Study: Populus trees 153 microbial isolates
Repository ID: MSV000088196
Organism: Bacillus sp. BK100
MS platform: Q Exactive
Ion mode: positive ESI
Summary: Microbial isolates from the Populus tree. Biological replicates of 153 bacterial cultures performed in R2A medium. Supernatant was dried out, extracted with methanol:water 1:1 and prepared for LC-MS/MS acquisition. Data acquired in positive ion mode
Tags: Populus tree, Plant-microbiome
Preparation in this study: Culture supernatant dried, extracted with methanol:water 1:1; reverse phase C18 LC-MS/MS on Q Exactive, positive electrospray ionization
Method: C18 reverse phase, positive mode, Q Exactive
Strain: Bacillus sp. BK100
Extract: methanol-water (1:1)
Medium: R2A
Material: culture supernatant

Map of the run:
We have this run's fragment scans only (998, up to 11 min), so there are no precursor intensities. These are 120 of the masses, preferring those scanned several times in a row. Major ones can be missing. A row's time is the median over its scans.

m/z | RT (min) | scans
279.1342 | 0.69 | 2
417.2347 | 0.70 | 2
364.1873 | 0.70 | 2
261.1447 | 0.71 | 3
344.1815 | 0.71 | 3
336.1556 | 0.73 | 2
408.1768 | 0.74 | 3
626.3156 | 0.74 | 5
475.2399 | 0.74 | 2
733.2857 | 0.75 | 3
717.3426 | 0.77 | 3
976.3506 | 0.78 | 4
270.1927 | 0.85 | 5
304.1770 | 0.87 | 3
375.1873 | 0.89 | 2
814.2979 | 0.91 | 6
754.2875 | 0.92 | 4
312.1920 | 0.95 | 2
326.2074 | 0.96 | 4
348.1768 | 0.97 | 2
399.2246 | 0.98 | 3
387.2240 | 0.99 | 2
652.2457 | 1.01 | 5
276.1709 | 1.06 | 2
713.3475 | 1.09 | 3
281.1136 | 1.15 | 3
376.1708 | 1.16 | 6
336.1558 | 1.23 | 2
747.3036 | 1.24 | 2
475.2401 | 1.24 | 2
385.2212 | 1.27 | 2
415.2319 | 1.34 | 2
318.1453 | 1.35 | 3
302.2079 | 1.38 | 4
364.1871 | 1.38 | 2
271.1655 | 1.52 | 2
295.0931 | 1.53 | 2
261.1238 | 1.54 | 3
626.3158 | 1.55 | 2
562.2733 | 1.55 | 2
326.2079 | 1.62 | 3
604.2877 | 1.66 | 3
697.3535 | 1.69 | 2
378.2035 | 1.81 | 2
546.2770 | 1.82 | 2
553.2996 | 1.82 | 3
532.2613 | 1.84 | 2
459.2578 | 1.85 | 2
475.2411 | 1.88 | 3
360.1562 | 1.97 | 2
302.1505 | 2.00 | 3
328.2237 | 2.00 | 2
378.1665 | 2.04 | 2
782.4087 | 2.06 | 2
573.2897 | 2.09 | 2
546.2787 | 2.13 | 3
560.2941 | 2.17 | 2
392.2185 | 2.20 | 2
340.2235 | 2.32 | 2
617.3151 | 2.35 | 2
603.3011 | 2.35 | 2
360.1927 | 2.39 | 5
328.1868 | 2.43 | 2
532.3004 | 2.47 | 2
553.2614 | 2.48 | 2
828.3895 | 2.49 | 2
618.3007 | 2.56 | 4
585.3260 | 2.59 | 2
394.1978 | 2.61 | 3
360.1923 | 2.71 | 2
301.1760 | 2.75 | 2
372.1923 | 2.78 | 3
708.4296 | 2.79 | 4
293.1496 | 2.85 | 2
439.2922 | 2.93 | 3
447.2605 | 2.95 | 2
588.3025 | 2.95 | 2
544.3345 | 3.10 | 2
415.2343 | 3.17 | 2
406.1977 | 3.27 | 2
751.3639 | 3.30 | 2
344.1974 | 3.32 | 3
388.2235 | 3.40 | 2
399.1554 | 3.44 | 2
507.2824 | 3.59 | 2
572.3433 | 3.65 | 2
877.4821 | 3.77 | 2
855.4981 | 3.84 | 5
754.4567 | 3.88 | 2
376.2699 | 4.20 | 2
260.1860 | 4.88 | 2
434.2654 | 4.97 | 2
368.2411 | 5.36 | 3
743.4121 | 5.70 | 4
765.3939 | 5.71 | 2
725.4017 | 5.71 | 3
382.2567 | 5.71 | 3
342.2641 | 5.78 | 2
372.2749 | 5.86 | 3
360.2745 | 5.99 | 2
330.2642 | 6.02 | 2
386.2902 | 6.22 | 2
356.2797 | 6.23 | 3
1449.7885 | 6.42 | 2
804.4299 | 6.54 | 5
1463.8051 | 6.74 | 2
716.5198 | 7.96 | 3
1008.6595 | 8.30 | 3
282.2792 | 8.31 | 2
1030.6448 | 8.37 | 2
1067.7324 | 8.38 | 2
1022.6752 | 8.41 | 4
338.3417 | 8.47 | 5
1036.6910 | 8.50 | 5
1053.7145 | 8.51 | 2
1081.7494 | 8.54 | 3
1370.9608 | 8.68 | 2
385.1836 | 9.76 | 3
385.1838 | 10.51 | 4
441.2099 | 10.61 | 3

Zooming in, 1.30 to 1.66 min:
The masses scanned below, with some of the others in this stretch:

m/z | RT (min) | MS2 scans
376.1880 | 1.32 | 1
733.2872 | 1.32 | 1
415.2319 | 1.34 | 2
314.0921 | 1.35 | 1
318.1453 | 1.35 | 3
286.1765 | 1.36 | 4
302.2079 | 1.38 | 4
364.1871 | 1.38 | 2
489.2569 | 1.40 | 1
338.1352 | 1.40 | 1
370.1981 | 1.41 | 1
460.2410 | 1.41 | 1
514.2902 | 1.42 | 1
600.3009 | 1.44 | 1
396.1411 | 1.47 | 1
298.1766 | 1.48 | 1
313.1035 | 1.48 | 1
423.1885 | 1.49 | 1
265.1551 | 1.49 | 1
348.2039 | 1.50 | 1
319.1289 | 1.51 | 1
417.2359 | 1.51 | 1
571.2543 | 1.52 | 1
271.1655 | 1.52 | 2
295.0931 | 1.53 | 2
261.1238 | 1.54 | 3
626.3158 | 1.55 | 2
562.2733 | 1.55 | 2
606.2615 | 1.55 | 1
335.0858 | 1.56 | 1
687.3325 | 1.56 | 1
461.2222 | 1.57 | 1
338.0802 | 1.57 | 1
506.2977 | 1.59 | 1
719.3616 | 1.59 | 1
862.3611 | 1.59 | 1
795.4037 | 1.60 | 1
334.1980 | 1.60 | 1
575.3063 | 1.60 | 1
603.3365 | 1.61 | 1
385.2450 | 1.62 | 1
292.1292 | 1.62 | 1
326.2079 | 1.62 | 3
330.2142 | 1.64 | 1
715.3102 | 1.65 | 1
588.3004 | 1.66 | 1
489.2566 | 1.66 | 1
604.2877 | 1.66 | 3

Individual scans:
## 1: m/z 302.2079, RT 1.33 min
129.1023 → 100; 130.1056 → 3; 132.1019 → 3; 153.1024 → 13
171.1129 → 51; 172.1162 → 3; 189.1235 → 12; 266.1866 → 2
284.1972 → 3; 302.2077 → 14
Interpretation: C14H28N3O4+; most likely C14H27N3O4 as [M+H]+. No structure assigned. Confidence 0.99.

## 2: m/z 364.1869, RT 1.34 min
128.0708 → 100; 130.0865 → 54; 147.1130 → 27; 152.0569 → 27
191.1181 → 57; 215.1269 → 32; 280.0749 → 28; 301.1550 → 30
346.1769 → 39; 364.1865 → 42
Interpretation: C18H26N3O5+; most likely C18H25N3O5 as [M+H]+. No structure assigned. Confidence 0.78.
Structure candidates for C18H25N3O5 [M+H]+, most likely first: Libenzapril, NCCCCC(NC1CCc2ccccc2N(CC(=O)O)C1=O)C(=O)O: 0.20 | not listed: 0.80

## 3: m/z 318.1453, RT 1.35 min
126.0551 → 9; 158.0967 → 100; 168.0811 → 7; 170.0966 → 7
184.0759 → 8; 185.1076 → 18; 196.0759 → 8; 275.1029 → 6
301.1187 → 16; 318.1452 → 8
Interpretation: C16H20N3O4+; most likely C16H19N3O4 as [M+H]+. No structure assigned. Confidence 0.99. Class: Harmala alkaloids.
Structure candidates for C16H19N3O4 [M+H]+, most likely first: CC1NC(C(=O)NC(CO)C(=O)O)Cc2c1[nH]c1ccccc21 (in silico): 0.14 | not listed: 0.86

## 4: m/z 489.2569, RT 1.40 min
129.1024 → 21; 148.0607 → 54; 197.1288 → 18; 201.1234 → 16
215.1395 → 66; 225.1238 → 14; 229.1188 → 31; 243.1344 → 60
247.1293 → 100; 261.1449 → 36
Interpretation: C21H37N4O9+; most likely C21H36N4O9 as [M+H]+. No structure assigned. Confidence 0.98.

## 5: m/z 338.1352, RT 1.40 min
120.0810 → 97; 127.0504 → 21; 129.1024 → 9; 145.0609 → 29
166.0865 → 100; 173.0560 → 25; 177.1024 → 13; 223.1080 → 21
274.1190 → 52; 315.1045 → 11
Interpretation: Precursor loses CH2O2 + H2O to 274.1190. [M+H]+ of C15H19N3O6; a weak lead is Asp-Gly-Phe, NC(CC(=O)O)C(=O)NCC(=O)NC(Cc1ccccc1)C(=O)O or something close to it. Confidence 0.63.

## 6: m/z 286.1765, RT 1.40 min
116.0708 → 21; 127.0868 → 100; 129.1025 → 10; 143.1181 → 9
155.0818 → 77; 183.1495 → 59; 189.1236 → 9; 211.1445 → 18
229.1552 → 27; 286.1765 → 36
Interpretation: C13H24N3O4+; most likely C13H23N3O4 as [M+H]+. No structure assigned. Confidence 0.95. Class: Polypeptides.
Structure candidates for C13H23N3O4 [M+H]+, most likely first: Gly-Pro-Ile, CCC(C)C(NC(=O)C1CCCN1C(=O)CN)C(=O)O: 0.20 | Gly-Pro-Leu, CC(C)CC(NC(=O)C1CCCN1C(=O)CN)C(=O)O: 0.17 | not listed: 0.63

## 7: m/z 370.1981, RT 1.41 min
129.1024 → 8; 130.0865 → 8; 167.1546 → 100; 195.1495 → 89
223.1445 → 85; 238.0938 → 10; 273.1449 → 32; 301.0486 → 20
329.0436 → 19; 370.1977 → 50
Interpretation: C17H28N3O6+; most likely C17H27N3O6 as [M+H]+. No structure assigned. Confidence 0.87.

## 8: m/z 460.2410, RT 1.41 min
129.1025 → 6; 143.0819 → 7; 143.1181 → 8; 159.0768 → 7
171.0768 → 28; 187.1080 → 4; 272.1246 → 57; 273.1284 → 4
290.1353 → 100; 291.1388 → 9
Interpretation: C19H34N5O8+; most likely C19H33N5O8 as [M+H]+. No structure assigned. Confidence 0.93.

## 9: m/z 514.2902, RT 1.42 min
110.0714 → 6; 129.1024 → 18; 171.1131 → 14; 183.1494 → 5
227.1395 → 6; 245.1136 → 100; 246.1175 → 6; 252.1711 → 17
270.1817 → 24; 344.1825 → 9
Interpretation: C23H40N5O8+; most likely C23H39N5O8 as [M+H]+. No structure assigned. Confidence 0.86.

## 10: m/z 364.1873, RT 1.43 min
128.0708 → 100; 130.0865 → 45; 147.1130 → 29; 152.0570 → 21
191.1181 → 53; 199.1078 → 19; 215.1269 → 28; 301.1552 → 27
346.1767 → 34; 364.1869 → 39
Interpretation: C18H26N3O5+; most likely C18H25N3O5 as [M+H]+. No structure assigned. Confidence 0.78.
Structure candidates for C18H25N3O5 [M+H]+, most likely first: Libenzapril, NCCCCC(NC1CCc2ccccc2N(CC(=O)O)C1=O)C(=O)O: 0.20 | not listed: 0.80

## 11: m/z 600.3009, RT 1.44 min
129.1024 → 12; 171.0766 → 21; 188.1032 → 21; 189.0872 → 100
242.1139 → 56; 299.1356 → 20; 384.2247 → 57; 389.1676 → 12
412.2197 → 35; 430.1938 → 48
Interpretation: Small ions: 171.0766 C7H11N2O3+.

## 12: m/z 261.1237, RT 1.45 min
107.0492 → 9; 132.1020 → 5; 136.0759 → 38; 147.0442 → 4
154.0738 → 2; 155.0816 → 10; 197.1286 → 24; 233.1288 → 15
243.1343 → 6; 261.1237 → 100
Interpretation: Precursor loses CO to 233.1288. [M+H]+ of C14H16N2O3; a weak lead is cyclo(tyrosyl-prolyl), O=C1NC(Cc2ccc(O)cc2)C(=O)N2CCCC12 or something close to it. Confidence 0.50. Class: Carboxylic acids and derivatives.

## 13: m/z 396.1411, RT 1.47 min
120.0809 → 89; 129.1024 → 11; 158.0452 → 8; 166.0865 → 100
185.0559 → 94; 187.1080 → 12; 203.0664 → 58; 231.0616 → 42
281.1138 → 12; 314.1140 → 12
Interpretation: [M+H]+ of C17H21N3O8; a weak lead is Asp-Asp-Phe, NC(CC(=O)O)C(=O)NC(CC(=O)O)C(=O)NC(Cc1ccccc1)C(=O)O or something close to it. Confidence 0.62.

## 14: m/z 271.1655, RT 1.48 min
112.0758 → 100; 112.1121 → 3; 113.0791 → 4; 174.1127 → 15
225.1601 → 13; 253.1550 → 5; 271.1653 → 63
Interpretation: C13H23N2O4+; most likely C13H22N2O4 as [M+H]+. No structure assigned. Confidence 0.98.

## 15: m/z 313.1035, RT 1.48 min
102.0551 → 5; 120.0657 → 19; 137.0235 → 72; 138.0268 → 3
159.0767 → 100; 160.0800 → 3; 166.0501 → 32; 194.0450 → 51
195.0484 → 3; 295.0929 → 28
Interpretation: Precursor loses H2O to 295.0929. [M+H]+ of C13H16N2O7; a weak lead is CC(O)C(NC(=O)CNC(=O)c1cccc(O)c1O)C(=O)O or something close to it. Confidence 0.59.

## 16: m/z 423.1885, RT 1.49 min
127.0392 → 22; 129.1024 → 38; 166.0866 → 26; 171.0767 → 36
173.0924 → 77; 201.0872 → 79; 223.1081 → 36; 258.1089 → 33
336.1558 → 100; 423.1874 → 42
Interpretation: C19H27N4O7+; most likely C19H26N4O7 as [M+H]+. No structure assigned. Confidence 0.95.

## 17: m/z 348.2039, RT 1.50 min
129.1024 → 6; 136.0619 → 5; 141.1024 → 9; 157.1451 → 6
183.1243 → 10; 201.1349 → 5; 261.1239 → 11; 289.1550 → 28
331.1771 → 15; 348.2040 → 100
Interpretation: Precursor loses NH3 to 331.1771. Small ions: 157.1451 C7H17N4+, 141.1024 C7H13N2O+, 136.0619 C5H6N5+. Commonly read as 136.0619 (protonated adenine), though other structures fit. Tentative formulas, best first: C17H26N5O3+, score 0.73. The first would be C17H25N5O3 as [M+H]+.

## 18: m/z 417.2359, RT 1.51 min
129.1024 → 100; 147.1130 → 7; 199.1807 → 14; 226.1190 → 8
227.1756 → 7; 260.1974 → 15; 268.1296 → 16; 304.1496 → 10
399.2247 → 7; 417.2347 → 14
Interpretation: Best ion formula, uncertain: C18H33N4O7+. This scan alone may not settle the call. Confidence 0.64.

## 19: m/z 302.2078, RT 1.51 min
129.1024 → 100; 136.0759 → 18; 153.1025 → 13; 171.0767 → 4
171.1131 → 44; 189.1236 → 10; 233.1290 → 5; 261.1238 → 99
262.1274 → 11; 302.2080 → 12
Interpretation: C14H28N3O4+; most likely C14H27N3O4 as [M+H]+. No structure assigned. Confidence 0.93.
Structure candidates for C14H27N3O4 [M+H]+, most likely first: CC(=O)NC(CCCCN)C(=O)NC(CC(C)C)C(=O)O (in silico): 0.08 | CCC(C)C(NC(=O)C(CCCCN)NC(C)=O)C(=O)O (in silico): 0.03 | not listed: 0.89

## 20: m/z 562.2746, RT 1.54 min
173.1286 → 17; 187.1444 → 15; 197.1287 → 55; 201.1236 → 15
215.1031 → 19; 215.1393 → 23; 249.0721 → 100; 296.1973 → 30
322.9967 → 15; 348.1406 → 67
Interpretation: C23H40N5O11+; most likely C23H39N5O11 as [M+H]+. No structure assigned. Confidence 0.95.

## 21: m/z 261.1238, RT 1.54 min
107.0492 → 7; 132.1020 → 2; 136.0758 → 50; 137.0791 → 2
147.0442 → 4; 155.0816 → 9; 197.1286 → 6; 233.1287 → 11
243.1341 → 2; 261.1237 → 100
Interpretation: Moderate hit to cyclo(tyrosyl-prolyl), O=C1C(Cc2ccc(O)cc2)N=C(O)C2CCCN12; C14H16N2O3 as [M+H]+. The formula is firmer than the structure.

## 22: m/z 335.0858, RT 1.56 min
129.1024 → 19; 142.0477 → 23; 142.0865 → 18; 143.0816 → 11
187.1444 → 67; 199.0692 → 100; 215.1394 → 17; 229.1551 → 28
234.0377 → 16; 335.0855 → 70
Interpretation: Appears at about the same time as scan 15, and together they fit one molecule, C13H16N2O7, as [M+H]+ there and [M+Na]+ here. So this ion is probably C13H16N2NaO7+.
Structure candidates for C13H16N2O7 [M+Na]+, most likely first: CC(O)C(NC(=O)CNC(=O)c1cccc(O)c1O)C(=O)O: 0.29 | not listed: 0.71

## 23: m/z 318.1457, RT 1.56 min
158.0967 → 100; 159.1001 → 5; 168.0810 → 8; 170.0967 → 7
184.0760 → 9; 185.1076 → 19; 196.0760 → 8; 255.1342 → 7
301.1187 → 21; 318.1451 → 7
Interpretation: C16H20N3O4+; most likely C16H19N3O4 as [M+H]+. No structure assigned. Confidence 0.99.
Structure candidates for C16H19N3O4 [M+H]+, most likely first: CC1NC(C(=O)NC(CO)C(=O)O)Cc2c1[nH]c1ccccc21 (in silico): 0.14 | not listed: 0.86

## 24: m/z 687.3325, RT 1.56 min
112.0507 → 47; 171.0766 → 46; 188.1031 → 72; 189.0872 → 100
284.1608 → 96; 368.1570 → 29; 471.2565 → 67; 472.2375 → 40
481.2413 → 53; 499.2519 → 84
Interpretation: Best ion formula, uncertain: C28H47N8O12+. This scan alone may not settle the call. Confidence 0.80.

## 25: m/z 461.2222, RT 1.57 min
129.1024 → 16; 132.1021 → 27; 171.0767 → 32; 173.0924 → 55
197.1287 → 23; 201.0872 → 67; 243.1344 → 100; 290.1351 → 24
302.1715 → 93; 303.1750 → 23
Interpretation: Small ions: 173.0924 C7H13N2O3+, 171.0767 C7H11N2O3+, 132.1021 C6H14NO2+.

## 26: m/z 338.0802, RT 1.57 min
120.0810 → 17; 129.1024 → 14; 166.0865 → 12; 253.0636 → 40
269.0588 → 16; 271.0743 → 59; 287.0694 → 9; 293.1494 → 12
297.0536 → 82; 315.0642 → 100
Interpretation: Small ions: 166.0865 C9H12NO2+.

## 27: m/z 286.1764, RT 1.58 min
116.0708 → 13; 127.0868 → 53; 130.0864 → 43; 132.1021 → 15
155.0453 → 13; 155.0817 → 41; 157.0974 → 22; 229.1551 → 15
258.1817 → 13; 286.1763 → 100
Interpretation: C13H24N3O4+; most likely C13H23N3O4 as [M+H]+. No structure assigned. Confidence 0.97.
Structure candidates for C13H23N3O4 [M+H]+, most likely first: Gly-Pro-Ile, CCC(C)C(NC(=O)C1CCCN1C(=O)CN)C(=O)O: 0.07 | Gly-Pro-Leu, CC(C)CC(NC(=O)C1CCCN1C(=O)CN)C(=O)O: 0.03 | not listed: 0.90

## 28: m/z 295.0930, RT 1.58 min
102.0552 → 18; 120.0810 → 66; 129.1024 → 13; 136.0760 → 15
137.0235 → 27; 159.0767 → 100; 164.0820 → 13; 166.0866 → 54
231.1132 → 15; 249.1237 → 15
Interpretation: Elutes with scan 15, and the two masses fit one molecule, C13H16N2O7, as [M+H]+ there and [M+H-H2O]+ here. So this ion is probably C13H15N2O6+.

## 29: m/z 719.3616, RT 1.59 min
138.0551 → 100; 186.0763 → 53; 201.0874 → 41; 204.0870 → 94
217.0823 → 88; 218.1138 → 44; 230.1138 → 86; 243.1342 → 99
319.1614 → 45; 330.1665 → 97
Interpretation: Small ions: 138.0551 C7H8NO2+.

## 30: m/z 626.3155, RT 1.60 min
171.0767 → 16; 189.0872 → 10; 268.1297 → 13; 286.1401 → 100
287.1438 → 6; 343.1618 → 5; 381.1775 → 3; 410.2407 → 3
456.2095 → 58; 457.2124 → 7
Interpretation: Best ion formula, uncertain: C27H44N7O10+. Confidence 0.66.

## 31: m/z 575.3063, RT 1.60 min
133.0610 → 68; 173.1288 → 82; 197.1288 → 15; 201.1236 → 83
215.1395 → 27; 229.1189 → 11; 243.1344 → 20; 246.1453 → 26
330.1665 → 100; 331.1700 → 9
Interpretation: Small ions: 173.1288 C8H17N2O2+.

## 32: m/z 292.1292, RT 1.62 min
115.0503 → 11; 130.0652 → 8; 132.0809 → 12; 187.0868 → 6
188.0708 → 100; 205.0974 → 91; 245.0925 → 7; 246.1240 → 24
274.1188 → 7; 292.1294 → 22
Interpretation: Precursor loses CH2O2 to 246.1240. Likely NC(CO)C(=O)NC(Cc1c[nH]c2ccccc12)C(=O)O or a close isomer (C14H17N3O4, [M+H]+). Confidence 0.71. Class: Carboxylic acids and derivatives.

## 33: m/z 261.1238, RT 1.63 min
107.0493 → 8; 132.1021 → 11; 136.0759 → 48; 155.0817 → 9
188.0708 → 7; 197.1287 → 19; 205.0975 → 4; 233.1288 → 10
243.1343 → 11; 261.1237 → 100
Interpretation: Ion formula C14H17N2O3+; adduct and structure open. Confidence 0.99.

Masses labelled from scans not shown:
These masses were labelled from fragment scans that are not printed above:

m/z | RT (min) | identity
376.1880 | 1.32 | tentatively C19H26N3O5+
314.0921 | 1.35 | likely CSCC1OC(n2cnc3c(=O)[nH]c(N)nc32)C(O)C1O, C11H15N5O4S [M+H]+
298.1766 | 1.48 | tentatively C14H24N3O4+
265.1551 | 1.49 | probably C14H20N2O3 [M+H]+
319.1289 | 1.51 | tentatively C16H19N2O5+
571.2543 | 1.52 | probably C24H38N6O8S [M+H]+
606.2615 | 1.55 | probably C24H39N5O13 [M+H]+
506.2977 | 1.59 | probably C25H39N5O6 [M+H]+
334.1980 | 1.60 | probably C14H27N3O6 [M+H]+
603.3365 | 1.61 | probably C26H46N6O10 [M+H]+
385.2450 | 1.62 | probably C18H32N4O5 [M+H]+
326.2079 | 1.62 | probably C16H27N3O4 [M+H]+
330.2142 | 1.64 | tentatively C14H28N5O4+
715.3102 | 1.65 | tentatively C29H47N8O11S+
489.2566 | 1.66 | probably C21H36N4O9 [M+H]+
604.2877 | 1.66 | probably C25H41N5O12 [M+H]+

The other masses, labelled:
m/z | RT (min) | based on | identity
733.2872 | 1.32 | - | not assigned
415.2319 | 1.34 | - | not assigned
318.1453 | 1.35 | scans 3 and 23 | probably C16H19N3O4 [M+H]+
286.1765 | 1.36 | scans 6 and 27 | probably C13H23N3O4 [M+H]+
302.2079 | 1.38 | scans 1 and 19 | probably C14H27N3O4 [M+H]+
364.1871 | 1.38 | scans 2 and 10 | probably C18H25N3O5 [M+H]+
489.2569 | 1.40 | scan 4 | probably C21H36N4O9 [M+H]+
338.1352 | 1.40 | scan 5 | tentatively Asp-Gly-Phe or an isomer, C15H19N3O6 [M+H]+
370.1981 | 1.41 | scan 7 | probably C17H27N3O6 [M+H]+
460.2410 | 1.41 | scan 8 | probably C19H33N5O8 [M+H]+
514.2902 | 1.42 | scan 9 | probably C23H39N5O8 [M+H]+
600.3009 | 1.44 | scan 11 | not assigned
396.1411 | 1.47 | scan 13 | tentatively Asp-Asp-Phe or an isomer, C17H21N3O8 [M+H]+
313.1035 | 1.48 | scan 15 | tentatively CC(O)C(NC(=O)CNC(=O)c1cccc(O)c1O)C(=O)O or an isomer, C13H16N2O7 [M+H]+
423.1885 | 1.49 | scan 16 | probably C19H26N4O7 [M+H]+
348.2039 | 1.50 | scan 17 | not assigned
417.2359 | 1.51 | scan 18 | tentatively C18H33N4O7+
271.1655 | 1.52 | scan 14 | probably C13H22N2O4 [M+H]+
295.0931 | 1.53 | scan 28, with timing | probably [M+H-H2O]+ of the molecule that gives 313.1035 (tentatively CC(O)C(NC(=O)CNC(=O)c1cccc(O)c1O)C(=O)O or an isomer)
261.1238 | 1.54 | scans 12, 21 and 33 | tentatively cyclo(tyrosyl-prolyl) or an isomer, C14H16N2O3 [M+H]+
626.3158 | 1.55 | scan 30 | tentatively C27H44N7O10+
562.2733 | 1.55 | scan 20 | probably C23H39N5O11 [M+H]+
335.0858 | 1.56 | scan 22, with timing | probably [M+Na]+ of the molecule that gives 313.1035 (tentatively CC(O)C(NC(=O)CNC(=O)c1cccc(O)c1O)C(=O)O or an isomer)
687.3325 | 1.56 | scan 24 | tentatively C28H47N8O12+
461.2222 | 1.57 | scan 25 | not assigned
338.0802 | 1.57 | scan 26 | not assigned
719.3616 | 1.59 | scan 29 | not assigned
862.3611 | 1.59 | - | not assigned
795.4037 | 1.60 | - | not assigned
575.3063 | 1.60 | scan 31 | not assigned
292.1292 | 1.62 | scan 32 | likely NC(CO)C(=O)NC(Cc1c[nH]c2ccccc12)C(=O)O or an isomer, C14H17N3O4 [M+H]+
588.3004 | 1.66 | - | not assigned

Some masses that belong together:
- At 1.48 min, 3 masses probably come from one molecule, tentatively CC(O)C(NC(=O)CNC(=O)c1cccc(O)c1O)C(=O)O or an isomer (C13H16N2O7): 313.1035 [M+H]+, 335.0858 [M+Na]+ and 295.0931 [M+H-H2O]+.